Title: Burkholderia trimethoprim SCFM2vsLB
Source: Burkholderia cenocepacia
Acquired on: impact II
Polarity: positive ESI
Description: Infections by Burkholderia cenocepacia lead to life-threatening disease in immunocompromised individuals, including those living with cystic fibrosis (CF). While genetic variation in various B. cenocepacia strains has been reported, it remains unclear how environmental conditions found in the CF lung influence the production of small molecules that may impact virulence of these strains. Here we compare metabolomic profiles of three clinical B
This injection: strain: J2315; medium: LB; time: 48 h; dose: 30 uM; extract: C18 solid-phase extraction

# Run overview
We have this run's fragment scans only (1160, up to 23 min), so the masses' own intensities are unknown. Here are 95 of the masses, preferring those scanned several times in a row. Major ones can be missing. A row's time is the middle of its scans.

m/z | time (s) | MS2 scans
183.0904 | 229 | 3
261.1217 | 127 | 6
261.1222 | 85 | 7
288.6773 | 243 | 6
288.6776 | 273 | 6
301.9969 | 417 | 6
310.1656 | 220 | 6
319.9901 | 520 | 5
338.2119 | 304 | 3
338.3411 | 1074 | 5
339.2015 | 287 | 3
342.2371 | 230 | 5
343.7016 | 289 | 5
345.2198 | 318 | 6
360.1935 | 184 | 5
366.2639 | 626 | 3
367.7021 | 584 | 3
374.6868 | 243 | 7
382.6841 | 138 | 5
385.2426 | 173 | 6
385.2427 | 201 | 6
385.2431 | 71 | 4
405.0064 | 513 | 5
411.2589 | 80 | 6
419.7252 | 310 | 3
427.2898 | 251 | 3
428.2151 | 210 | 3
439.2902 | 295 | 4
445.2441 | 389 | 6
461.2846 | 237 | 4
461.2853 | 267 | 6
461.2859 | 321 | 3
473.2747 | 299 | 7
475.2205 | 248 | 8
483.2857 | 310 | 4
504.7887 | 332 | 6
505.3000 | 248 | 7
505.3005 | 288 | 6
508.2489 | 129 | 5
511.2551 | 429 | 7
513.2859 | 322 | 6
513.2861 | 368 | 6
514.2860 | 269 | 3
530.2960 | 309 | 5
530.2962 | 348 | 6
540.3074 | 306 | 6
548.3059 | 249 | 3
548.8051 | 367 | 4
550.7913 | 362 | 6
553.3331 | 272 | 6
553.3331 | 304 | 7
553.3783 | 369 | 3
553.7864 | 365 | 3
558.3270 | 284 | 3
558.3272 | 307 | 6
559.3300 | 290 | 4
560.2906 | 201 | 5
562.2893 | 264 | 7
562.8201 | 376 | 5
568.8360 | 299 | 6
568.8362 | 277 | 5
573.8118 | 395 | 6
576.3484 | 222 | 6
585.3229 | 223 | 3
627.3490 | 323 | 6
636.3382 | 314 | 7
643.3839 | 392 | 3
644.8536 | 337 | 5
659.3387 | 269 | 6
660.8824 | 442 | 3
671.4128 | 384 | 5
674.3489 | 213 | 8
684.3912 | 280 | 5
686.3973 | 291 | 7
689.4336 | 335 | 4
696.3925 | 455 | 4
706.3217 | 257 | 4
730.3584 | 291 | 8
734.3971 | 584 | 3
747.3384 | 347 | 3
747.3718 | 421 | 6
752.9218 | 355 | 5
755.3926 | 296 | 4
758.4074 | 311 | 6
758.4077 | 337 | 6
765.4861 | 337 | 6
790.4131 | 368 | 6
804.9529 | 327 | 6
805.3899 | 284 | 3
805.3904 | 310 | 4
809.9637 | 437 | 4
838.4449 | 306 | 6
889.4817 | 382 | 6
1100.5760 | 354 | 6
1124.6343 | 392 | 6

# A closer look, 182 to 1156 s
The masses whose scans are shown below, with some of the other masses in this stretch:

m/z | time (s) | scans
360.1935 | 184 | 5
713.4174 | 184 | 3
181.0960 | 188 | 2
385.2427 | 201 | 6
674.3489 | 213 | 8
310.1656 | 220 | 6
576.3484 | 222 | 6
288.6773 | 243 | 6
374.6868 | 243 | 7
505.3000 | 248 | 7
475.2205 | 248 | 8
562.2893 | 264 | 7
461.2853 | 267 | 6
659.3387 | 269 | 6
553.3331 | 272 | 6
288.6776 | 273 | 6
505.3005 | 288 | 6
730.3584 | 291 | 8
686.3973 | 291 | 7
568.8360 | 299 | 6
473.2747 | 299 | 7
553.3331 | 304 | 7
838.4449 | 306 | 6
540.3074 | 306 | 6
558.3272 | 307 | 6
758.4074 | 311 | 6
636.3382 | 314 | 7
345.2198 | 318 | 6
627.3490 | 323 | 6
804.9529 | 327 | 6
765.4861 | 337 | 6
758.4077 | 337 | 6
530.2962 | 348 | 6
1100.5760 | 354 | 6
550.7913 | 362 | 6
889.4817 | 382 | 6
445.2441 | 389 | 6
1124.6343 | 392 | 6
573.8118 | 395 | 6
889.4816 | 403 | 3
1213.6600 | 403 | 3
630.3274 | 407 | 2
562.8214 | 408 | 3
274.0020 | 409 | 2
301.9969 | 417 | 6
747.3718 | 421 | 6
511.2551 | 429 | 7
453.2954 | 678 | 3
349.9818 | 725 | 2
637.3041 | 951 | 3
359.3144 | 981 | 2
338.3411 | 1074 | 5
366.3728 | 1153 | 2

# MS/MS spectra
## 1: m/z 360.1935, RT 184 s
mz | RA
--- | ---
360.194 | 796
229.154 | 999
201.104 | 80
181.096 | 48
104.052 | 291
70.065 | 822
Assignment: Ion C16H30N3O4S+, likely [M+H]+ of C16H29N3O4S; structure open. Confidence 0.89.
Structure candidates for C16H29N3O4S [M+H]+, most likely first:
Met-Pro-Leu, CSCCC(N)C(=O)N1CCCC1C(=O)NC(CC(C)C)C(=O)O: 0.20
Met-Pro-Ile, CCC(C)C(NC(=O)C1CCCN1C(=O)C(N)CCSC)C(=O)O: 0.17
none of these: 0.63
Peaks:
m/z 70.065 C4H8N+
m/z 104.052 C4H10NS+
m/z 181.096 C9H13N2O2+
m/z 201.104 C9H17N2OS+
m/z 229.154 C11H21N2O3+
m/z 360.194 C16H30N3O4S+ (precursor)

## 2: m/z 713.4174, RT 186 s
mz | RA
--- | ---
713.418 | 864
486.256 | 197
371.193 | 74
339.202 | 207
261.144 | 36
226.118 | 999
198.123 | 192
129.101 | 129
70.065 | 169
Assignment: Ion formula probably C32H57N8O10+. Confidence 0.59.
Peaks:
m/z 70.065 C4H8N+
m/z 129.101 C6H13N2O+
m/z 198.123 C9H16N3O2+
m/z 226.118 C10H16N3O3+
m/z 713.418 C32H57N8O10+ (precursor)

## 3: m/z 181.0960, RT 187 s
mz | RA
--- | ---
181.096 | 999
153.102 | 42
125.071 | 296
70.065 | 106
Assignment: Ion formula probably C9H13N2O2+. Confidence 0.80.
Peaks:
m/z 70.065 C4H8N+
m/z 125.071 C6H9N2O+ (C3H4O lost)
m/z 153.102 C8H13N2O+ (CO lost)
m/z 181.096 C9H13N2O2+ (precursor)

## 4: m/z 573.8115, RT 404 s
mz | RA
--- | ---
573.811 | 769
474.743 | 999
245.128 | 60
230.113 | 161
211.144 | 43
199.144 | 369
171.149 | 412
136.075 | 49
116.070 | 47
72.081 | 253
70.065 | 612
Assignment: Small ions: 72.081 C4H10N+, 70.065 C4H8N+.

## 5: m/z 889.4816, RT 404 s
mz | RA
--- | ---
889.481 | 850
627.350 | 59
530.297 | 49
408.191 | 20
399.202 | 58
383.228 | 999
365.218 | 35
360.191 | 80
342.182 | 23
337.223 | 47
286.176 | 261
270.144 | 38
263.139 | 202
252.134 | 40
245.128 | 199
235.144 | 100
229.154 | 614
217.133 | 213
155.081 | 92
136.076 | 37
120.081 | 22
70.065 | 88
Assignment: [M+H]+ of C46H64N8O10; a weak lead is CCC(C)C(NC(=O)C1CCCN1C(=O)CNC(=O)C1CCCN1C(=O)C(Cc1ccccc1)NC(=O)C1CCCN1C(=O)C(Cc1ccc(O)cc1)NC(=O)C(N)C(C)C)C(=O)O or something close to it. Confidence 0.51.
Structure candidates for C46H64N8O10 [M+H]+, most likely first:
CCC(C)C(NC(=O)C1CCCN1C(=O)CNC(=O)C1CCCN1C(=O)C(Cc1ccccc1)NC(=O)C1CCCN1C(=O)C(Cc1ccc(O)cc1)NC(=O)C(N)C(C)C)C(=O)O: 0.37
CCC(C)C(NC(=O)C1CCCN1C(=O)CNC(=O)C1CCCN1C(=O)C(Cc1ccccc1)NC(=O)C1CCCN1C(=O)C(NC(=O)C(N)Cc1ccc(O)cc1)C(C)C)C(=O)O (in silico): 0.03
none of these: 0.60
Peaks:
m/z 70.065 C4H8N+
m/z 155.081 C7H11N2O2+
m/z 217.133 C13H17N2O+
m/z 889.481 C46H65N8O10+ (precursor)

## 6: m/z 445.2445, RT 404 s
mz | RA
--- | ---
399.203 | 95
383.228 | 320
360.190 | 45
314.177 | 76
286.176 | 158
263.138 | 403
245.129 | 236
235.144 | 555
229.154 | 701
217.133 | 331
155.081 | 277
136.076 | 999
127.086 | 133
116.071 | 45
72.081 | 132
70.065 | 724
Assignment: Small ions: 72.081 C4H10N+, 70.065 C4H8N+. Formula candidates: C23H33N4O5+ 0.11.

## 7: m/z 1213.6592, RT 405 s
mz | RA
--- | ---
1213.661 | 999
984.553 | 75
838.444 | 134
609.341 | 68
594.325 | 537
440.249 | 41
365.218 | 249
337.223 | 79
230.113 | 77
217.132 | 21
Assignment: Composition C61H89N12O14+; not identified further. Confidence 0.92.

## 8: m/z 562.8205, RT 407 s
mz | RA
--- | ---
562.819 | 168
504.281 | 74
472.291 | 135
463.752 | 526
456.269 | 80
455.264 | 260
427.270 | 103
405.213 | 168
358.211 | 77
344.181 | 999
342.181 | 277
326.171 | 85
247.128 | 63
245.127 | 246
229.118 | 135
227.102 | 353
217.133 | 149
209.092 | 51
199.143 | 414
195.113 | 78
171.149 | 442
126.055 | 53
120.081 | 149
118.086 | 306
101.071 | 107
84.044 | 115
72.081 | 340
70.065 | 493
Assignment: Small ions: 118.086 C5H12NO2+, 101.071 C4H9N2O+, 72.081 C4H10N+, 70.065 C4H8N+.

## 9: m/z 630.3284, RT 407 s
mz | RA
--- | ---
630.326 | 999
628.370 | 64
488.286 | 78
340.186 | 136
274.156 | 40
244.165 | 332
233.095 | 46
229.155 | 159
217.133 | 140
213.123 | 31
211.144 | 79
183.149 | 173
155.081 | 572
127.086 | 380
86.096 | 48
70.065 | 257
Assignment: Small ions: 86.096 C5H12N+, 70.065 C4H8N+.

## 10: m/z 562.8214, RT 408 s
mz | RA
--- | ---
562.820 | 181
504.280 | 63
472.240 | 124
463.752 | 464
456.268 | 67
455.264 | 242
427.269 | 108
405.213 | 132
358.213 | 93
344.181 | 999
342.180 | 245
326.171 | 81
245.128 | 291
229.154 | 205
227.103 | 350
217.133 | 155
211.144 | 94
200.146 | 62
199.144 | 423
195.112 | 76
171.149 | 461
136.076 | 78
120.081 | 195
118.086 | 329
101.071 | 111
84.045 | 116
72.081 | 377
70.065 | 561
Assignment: Small ions: 118.086 C5H12NO2+, 101.071 C4H9N2O+, 72.081 C4H10N+, 70.065 C4H8N+.

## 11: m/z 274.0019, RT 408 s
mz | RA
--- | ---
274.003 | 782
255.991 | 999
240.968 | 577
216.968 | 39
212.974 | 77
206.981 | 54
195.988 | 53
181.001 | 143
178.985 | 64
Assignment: [M+H]+ of C10H11NO2S3, probably 7-hydroxy-5,8-bis(methylsulanyl)-4H-1,4-benzothiazin-3-one, CSc1cc(O)c(SC)c2c1NC(=O)CS2. Confidence 0.83. Likely class: Benzothiazines.
Structure candidates for C10H11NO2S3 [M+H]+, most likely first:
7-hydroxy-5,8-bis(methylsulanyl)-4H-1,4-benzothiazin-3-one, CSc1cc(O)c(SC)c2c1NC(=O)CS2: 0.83
none of these: 0.17
Peaks:
m/z 195.988 C8H6NOS2+ (C2H6OS lost)
m/z 255.991 C10H10NOS3+ (H2O lost)
m/z 274.003 C10H12NO2S3+ (precursor)

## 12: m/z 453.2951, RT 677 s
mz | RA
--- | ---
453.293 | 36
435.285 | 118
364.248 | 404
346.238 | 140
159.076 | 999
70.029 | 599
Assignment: Ion C24H41N2O6+, likely [M+H]+ of C24H40N2O6; structure open. Confidence 0.83. Likely class: Carboxylic acids and derivatives.
Peaks:
m/z 70.029 C3H4NO+
m/z 159.076 C6H11N2O3+
m/z 346.238 C21H32NO3+
m/z 364.248 C21H34NO4+ (C3H7NO2 lost)
m/z 435.285 C24H39N2O5+ (H2O lost)
m/z 453.293 C24H41N2O6+ (precursor)

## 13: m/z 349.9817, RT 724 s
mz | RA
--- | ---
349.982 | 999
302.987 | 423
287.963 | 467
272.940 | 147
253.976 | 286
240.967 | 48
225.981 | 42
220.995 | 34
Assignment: Reads as inorganic or metal-containing ion. Confidence 0.80.

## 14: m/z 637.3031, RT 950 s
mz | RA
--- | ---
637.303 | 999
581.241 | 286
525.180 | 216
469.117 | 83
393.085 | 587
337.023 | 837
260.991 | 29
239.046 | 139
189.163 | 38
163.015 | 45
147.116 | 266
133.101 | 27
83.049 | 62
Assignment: Tentatively CC(C)(C)c1ccc(OP2(=O)OCC3(CO2)COP(=O)(Oc2ccc(C(C)(C)C)cc2C(C)(C)C)OC3)c(C(C)(C)C)c1 (C33H50O8P2, [M+H]+). Confidence 0.64.
Structure candidates for C33H50O8P2 [M+H]+, most likely first:
CC(C)(C)c1ccc(OP2(=O)OCC3(CO2)COP(=O)(Oc2ccc(C(C)(C)C)cc2C(C)(C)C)OC3)c(C(C)(C)C)c1: 0.64
none of these: 0.36
Peaks:
m/z 83.049 C5H7O+
m/z 147.116 C11H15+
m/z 163.015 C5H8O4P+
m/z 189.163 C14H21+
m/z 393.085 C15H23O8P2+
m/z 469.117 C21H27O8P2+
m/z 525.180 C25H35O8P2+
m/z 581.241 C29H43O8P2+ (C4H8 lost)
m/z 637.303 C33H51O8P2+ (precursor)

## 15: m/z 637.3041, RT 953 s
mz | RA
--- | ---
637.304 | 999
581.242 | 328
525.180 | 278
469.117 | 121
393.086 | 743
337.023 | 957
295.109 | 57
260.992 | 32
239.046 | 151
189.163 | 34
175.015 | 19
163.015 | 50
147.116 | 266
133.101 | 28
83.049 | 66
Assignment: Tentatively CC(C)(C)c1ccc(OP2(=O)OCC3(CO2)COP(=O)(Oc2ccc(C(C)(C)C)cc2C(C)(C)C)OC3)c(C(C)(C)C)c1 (C33H50O8P2, [M+H]+). Confidence 0.64.
Structure candidates for C33H50O8P2 [M+H]+, most likely first:
CC(C)(C)c1ccc(OP2(=O)OCC3(CO2)COP(=O)(Oc2ccc(C(C)(C)C)cc2C(C)(C)C)OC3)c(C(C)(C)C)c1: 0.64
none of these: 0.36
Peaks:
m/z 83.049 C5H7O+
m/z 147.116 C11H15+
m/z 163.015 C5H8O4P+
m/z 393.086 C15H23O8P2+
m/z 469.117 C21H27O8P2+
m/z 525.180 C25H35O8P2+
m/z 581.242 C29H43O8P2+ (C4H8 lost)
m/z 637.304 C33H51O8P2+ (precursor)

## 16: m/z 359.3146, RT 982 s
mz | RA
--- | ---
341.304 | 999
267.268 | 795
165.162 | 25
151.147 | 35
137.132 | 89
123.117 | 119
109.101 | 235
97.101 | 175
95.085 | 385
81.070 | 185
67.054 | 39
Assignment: Likely the lipid MG 18:0 (C21H42O4, [M+H]+). Confidence 0.73.
Peaks:
m/z 81.070 C6H9+
m/z 95.085 C7H11+
m/z 97.101 C7H13+
m/z 109.101 C8H13+
m/z 123.117 C9H15+
m/z 137.132 C10H17+
m/z 267.268 C18H35O+ (C3H8O3 lost)
m/z 341.304 C21H41O3+ (H2O lost)

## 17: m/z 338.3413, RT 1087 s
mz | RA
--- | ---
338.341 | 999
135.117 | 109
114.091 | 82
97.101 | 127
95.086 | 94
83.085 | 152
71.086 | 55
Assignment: Tentatively the lipid FA 22:1 amide (C22H43NO, [M+H]+). Confidence 0.51.
Peaks:
m/z 71.086 C5H11+
m/z 83.085 C6H11+
m/z 95.086 C7H11+
m/z 97.101 C7H13+
m/z 114.091 C6H12NO+
m/z 135.117 C10H15+
m/z 338.341 C22H44NO+ (precursor)

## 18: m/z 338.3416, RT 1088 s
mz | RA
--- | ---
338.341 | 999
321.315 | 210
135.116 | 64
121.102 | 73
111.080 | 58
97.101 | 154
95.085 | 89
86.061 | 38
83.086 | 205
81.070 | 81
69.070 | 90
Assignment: Tentatively the lipid FA 22:1 amide (C22H43NO, [M+H]+). Confidence 0.55.
Peaks:
m/z 69.070 C5H9+
m/z 81.070 C6H9+
m/z 83.086 C6H11+
m/z 86.061 C4H8NO+
m/z 95.085 C7H11+
m/z 97.101 C7H13+
m/z 111.080 C7H11O+
m/z 121.102 C9H13+
m/z 135.116 C10H15+
m/z 321.315 C22H41O+ (NH3 lost)
m/z 338.341 C22H44NO+ (precursor)

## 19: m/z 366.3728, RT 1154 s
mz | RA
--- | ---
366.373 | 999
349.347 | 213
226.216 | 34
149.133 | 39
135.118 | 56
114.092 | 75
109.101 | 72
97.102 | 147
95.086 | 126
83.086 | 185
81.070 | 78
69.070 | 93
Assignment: Ion C24H48NO+, likely [M+H]+ of C24H47NO; structure open. Confidence 0.93.
Peaks:
m/z 69.070 C5H9+
m/z 81.070 C6H9+
m/z 83.086 C6H11+
m/z 95.086 C7H11+
m/z 97.102 C7H13+
m/z 109.101 C8H13+
m/z 114.092 C6H12NO+
m/z 135.118 C10H15+
m/z 149.133 C11H17+
m/z 226.216 C14H28NO+
m/z 349.347 C24H45O+ (NH3 lost)
m/z 366.373 C24H48NO+ (precursor)

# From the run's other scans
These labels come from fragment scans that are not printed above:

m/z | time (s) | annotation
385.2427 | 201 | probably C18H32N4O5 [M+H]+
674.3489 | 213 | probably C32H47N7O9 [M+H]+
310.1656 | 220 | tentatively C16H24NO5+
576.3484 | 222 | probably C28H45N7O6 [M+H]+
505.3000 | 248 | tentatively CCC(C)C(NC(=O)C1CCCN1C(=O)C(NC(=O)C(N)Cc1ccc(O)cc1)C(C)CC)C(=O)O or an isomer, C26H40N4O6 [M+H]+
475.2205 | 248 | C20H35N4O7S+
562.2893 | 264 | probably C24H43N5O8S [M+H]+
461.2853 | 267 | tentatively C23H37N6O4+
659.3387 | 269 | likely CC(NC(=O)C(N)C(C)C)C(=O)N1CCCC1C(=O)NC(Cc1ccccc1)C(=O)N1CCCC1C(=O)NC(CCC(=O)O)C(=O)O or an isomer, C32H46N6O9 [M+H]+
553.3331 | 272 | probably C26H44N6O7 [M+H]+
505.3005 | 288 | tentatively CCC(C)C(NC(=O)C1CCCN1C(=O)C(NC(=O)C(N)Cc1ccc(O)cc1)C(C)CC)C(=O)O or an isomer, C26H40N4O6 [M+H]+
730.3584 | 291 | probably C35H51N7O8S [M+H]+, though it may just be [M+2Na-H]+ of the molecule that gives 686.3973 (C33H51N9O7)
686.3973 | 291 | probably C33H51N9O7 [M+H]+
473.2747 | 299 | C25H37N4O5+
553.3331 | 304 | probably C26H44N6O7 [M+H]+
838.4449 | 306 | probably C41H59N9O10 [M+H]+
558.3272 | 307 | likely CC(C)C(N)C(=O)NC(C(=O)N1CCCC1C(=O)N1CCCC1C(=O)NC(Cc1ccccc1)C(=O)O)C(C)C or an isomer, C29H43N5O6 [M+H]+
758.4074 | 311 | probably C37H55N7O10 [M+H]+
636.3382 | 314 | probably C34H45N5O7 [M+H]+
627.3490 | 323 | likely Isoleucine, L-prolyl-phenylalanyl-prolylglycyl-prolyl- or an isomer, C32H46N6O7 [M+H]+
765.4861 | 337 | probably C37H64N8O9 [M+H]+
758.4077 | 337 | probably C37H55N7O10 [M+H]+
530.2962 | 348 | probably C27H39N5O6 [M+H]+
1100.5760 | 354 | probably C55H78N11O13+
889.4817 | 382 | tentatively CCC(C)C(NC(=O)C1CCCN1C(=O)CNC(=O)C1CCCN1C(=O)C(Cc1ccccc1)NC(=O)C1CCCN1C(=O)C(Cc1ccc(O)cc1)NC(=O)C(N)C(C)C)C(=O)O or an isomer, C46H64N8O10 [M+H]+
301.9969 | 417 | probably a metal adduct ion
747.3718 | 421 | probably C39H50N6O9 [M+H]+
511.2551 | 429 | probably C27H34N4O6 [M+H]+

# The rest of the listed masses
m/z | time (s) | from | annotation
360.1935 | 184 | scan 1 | probably C16H29N3O4S [M+H]+
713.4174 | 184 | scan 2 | tentatively C32H57N8O10+
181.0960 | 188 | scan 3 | tentatively C9H13N2O2+
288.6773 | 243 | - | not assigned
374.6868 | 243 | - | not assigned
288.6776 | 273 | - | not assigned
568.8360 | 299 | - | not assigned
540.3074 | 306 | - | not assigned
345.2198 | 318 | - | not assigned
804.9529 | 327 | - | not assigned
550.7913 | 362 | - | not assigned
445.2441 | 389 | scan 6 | not assigned
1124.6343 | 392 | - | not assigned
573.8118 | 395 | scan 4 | not assigned
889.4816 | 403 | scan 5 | tentatively CCC(C)C(NC(=O)C1CCCN1C(=O)CNC(=O)C1CCCN1C(=O)C(Cc1ccccc1)NC(=O)C1CCCN1C(=O)C(Cc1ccc(O)cc1)NC(=O)C(N)C(C)C)C(=O)O or an isomer, C46H64N8O10 [M+H]+
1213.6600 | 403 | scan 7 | C61H89N12O14+
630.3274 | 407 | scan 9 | not assigned
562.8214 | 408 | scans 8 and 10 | not assigned
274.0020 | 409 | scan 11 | likely 7-hydroxy-5,8-bis(methylsulanyl)-4H-1,4-benzothiazin-3-one, C10H11NO2S3 [M+H]+
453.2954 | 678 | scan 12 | probably C24H40N2O6 [M+H]+
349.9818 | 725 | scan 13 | probably an inorganic or metal-containing ion
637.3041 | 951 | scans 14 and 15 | tentatively CC(C)(C)c1ccc(OP2(=O)OCC3(CO2)COP(=O)(Oc2ccc(C(C)(C)C)cc2C(C)(C)C)OC3)c(C(C)(C)C)c1, C33H50O8P2 [M+H]+, usually a lab contaminant
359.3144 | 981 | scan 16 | likely MG 18:0, C21H42O4 [M+H]+
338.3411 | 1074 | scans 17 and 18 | tentatively FA 22:1 amide, C22H43NO [M+H]+, usually a lab contaminant
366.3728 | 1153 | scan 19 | probably C24H47NO [M+H]+